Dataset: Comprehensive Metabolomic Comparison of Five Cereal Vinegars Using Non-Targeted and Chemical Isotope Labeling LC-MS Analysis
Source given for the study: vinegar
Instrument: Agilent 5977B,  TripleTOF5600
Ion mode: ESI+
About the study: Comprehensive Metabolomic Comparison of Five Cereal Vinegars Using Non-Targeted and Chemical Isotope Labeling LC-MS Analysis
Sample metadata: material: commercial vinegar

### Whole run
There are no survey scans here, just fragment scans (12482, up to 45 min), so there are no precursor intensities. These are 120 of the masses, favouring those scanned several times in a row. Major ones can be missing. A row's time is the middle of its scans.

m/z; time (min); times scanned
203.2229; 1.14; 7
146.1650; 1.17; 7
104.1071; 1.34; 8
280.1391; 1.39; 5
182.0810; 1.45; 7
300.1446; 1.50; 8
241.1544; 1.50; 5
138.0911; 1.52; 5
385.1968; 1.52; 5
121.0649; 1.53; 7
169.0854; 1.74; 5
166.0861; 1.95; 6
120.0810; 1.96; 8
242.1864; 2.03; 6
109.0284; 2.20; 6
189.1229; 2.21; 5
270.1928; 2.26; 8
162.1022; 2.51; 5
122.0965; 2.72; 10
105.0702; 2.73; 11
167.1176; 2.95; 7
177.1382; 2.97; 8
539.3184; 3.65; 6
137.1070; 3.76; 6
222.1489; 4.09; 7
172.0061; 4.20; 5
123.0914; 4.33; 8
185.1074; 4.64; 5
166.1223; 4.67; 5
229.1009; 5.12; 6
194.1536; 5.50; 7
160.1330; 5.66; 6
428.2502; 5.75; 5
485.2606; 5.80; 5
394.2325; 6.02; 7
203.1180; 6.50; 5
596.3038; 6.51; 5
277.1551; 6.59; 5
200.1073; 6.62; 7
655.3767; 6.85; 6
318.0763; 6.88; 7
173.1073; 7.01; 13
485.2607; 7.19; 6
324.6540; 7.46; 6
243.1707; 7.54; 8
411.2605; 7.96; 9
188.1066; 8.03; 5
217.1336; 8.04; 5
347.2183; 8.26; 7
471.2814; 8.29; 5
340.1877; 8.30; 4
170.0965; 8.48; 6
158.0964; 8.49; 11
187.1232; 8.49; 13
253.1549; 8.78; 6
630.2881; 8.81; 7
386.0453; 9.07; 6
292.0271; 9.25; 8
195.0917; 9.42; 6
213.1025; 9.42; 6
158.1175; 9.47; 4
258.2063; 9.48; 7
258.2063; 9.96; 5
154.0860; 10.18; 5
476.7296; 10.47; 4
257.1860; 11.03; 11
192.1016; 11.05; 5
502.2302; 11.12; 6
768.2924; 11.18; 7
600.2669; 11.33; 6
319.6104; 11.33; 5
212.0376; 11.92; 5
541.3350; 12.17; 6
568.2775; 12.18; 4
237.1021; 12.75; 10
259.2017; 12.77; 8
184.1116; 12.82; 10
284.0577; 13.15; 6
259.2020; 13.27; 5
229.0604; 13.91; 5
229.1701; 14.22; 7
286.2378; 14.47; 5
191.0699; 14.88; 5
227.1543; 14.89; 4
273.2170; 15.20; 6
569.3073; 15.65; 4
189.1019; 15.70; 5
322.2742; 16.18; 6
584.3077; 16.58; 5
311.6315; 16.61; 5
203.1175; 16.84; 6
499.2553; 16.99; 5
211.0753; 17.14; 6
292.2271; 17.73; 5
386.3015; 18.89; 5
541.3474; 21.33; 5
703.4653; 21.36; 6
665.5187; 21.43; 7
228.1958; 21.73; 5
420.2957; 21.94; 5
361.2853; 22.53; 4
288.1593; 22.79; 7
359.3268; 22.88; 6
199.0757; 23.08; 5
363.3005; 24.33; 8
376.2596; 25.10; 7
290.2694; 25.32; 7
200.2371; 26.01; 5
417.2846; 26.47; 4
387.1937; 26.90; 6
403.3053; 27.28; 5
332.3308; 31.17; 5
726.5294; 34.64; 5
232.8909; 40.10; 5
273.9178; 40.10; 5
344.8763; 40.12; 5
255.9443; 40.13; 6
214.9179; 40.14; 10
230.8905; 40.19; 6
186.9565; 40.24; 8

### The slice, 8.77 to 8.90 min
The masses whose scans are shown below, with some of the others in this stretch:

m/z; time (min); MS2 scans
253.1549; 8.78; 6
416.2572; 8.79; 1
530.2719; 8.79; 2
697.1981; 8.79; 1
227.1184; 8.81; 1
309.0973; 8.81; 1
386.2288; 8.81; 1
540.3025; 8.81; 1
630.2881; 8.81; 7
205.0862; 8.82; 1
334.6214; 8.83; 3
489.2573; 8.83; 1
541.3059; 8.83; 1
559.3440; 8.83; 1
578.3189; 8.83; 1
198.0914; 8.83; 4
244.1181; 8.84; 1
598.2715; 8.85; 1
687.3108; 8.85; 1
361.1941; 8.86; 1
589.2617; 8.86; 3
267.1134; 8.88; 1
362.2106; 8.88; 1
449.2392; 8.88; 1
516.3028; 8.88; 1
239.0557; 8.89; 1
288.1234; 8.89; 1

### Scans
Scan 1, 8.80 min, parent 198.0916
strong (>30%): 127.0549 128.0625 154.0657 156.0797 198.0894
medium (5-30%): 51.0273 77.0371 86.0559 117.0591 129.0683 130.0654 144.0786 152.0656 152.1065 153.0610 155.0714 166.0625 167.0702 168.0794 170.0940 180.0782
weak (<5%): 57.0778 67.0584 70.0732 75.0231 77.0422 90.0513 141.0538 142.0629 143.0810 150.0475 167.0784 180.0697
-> The ion is C13H12NO+.
Fragment ions: 127.0549 C10H7+; 128.0625 C10H8+•; 154.0657 C11H8N+

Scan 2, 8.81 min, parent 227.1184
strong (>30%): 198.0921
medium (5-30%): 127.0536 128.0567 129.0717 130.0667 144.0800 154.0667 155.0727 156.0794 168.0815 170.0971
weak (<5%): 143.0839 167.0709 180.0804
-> Tentative formulas, best first: C14H15N2O+ 0.79. The first would be C14H14N2O as [M+H]+. Under C14H15N2O+: fragment formulas: 198.0921 C13H12NO+, 180.0804 C13H10N+, 170.0971 C12H12N+, 168.0815 C12H10N+, 154.0667 C11H8N+, 127.0536 C10H7+.

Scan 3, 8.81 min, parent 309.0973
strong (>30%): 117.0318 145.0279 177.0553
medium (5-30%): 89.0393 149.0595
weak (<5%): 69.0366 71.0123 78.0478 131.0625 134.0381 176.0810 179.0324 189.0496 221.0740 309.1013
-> Likely formula C15H16O7 ([M+H]+, ion C15H17O7+). Likely class: Cinnamic acids and derivatives.
Fragment ions: 89.0393 C7H5+; 145.0279 C9H5O2+; 149.0595 C9H9O2+; 177.0553 C10H9O3+; 309.1013 precursor

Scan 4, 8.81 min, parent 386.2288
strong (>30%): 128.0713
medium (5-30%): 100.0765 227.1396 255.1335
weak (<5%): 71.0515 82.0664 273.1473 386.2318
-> Likely formula C18H31N3O6 ([M+H]+, ion C18H32N3O6+). Likely class: Carboxylic acids and derivatives.
Fragment ions: 100.0765 C5H10NO+; 128.0713 C6H10NO2+; 227.1396 C11H19N2O3+; 255.1335 C12H19N2O4+; 386.2318 precursor

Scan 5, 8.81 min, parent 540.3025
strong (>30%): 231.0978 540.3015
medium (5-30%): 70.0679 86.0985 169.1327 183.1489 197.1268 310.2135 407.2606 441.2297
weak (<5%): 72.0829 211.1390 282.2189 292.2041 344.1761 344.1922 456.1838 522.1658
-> Likely formula C25H41N5O8 ([M+H]+, ion C25H42N5O8+).
Fragment ions: 183.1489 C10H19N2O+; 197.1268 C8H15N5O+•; 231.0978 C9H15N2O5+; 310.2135 C16H28N3O3+; 344.1761 C10H26N5O8+; 344.1922 C14H26N5O5+; 441.2297 C24H31N3O5+•; 540.3015 precursor

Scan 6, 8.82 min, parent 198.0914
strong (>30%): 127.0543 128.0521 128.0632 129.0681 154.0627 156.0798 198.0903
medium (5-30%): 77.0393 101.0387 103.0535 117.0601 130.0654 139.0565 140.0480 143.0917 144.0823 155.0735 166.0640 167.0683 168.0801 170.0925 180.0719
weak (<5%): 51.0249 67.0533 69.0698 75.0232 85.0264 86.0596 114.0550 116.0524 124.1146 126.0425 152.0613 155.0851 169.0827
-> Likely formula C13H11NO ([M+H]+, ion C13H12NO+).

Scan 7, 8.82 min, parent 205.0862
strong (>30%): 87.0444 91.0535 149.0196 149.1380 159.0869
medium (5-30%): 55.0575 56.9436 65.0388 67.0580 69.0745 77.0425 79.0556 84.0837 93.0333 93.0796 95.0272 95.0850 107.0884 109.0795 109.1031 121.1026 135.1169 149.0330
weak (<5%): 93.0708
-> Best ion formula, uncertain: C12H13O3+. Much of the strong signal is not assigned to this ion.

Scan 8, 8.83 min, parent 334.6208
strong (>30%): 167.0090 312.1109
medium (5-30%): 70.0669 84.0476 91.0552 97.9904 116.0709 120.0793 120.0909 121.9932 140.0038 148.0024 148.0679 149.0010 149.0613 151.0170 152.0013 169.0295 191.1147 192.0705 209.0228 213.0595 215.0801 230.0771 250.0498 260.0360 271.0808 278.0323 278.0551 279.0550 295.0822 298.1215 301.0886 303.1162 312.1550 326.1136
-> Low-mass fragments fit 116.0709 C5H10NO2+, 91.0552 C7H7+.

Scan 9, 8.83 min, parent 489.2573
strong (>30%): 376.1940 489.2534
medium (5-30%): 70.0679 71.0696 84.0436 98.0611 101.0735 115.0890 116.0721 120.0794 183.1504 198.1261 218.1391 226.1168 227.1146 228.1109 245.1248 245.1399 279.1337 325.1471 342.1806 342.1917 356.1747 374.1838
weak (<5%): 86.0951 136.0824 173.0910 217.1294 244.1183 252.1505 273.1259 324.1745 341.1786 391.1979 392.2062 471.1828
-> Low-mass fragments fit 98.0611 C5H8NO+.

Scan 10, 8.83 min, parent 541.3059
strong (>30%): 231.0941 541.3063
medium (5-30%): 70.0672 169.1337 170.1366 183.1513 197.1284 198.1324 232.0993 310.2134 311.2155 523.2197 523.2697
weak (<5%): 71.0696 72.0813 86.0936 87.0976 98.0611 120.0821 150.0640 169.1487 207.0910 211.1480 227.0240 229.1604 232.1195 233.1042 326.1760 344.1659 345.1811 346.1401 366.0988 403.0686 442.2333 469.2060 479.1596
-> Likely formula C25H41N5O8 ([M+H]+, ion C25H42N5O8+). What was isolated is the M+1 isotope of that ion.

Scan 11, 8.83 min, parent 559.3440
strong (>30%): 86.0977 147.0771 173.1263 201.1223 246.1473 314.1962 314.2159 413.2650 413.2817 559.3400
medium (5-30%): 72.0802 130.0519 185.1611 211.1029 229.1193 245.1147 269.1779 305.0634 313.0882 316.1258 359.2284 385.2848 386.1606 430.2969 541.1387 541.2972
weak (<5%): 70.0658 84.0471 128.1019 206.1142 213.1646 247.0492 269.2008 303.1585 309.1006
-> Low-mass fragments fit 86.0977 C5H12N+, 72.0802 C4H10N+.

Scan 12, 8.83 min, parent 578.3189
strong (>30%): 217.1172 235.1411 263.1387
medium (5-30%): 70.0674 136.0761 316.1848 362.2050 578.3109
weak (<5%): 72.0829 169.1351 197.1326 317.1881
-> Likely formula C28H43N5O8 ([M+H]+, ion C28H44N5O8+). Likely class: Polypeptides.
Ranked candidates for C28H43N5O8 [M+H]+: 0.16 CC(C)C(NC(=O)C(N)Cc1ccc(O)cc1)C(=O)NC(C(=O)N1CCCC1C(=O)NC(C(=O)O)C(C)O)C(C)C (in silico); 0.84 not listed
Fragment ions: 136.0761 C8H10NO+; 235.1411 C8H19N4O4+; 263.1387 C14H19N2O3+; 316.1848 C9H26N5O7+; 362.2050 C14H28N5O6+

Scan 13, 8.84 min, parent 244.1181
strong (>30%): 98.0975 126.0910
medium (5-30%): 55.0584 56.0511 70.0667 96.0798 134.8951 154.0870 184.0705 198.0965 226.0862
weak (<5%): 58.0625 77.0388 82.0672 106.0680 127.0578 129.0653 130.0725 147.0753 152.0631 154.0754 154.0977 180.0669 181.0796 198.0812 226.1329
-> Low-mass fragments fit 98.0975 C6H12N+. Tentative formulas, best first: C11H18NO5+ 0.37.

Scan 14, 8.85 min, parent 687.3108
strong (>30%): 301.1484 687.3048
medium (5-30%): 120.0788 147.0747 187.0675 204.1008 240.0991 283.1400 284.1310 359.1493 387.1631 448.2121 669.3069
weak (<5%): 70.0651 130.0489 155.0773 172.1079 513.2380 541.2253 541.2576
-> No annotation.

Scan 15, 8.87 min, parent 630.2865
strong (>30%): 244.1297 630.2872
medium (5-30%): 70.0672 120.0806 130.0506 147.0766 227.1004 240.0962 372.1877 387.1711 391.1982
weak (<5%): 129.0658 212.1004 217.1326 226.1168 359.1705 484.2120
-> Likely NC(=O)CCC(NC(=O)C1CCCN1C(=O)C(Cc1ccccc1)NC(=O)C(CCC(N)=O)NC(=O)C1CCC(=O)N1)C(=O)O or a close isomer (C29H39N7O9, [M+H]+). Likely class: Polypeptides.
Fragment ions: 120.0806 C8H10N+; 130.0506 C5H8NO3+; 147.0766 C5H11N2O3+; 372.1877 C15H26N5O6+; 387.1711 C24H23N2O3+; 630.2872 precursor

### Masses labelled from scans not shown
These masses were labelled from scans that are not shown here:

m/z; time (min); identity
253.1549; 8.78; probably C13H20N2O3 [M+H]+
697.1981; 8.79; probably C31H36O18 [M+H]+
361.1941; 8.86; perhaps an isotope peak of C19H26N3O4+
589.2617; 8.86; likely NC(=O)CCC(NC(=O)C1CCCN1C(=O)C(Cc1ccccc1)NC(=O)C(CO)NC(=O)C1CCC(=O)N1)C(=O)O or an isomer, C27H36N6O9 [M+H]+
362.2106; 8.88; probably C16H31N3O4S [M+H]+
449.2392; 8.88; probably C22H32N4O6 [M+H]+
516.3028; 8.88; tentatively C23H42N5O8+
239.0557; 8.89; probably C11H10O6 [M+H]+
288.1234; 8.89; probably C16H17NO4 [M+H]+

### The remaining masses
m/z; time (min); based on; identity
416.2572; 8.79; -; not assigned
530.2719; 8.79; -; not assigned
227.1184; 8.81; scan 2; not assigned
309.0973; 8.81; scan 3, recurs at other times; probably C15H16O7 [M+H]+ (perhaps background, or a peak's tail)
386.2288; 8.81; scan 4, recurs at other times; probably C18H31N3O6 [M+H]+ (perhaps background, or a peak's tail)
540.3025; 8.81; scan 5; probably C25H41N5O8 [M+H]+
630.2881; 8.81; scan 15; likely NC(=O)CCC(NC(=O)C1CCCN1C(=O)C(Cc1ccccc1)NC(=O)C(CCC(N)=O)NC(=O)C1CCC(=O)N1)C(=O)O or an isomer, C29H39N7O9 [M+H]+
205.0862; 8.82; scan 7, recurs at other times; tentatively C12H13O3+ (the spectrum may be mixed) (perhaps background, or a peak's tail)
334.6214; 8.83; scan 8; not assigned
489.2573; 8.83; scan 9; not assigned
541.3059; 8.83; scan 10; perhaps an isotope peak of C25H42N5O8+
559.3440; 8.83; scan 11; not assigned
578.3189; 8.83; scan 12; probably C28H43N5O8 [M+H]+
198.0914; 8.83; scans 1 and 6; probably C13H11NO [M+H]+
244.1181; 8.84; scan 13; not assigned
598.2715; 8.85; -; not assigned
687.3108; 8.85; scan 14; not assigned
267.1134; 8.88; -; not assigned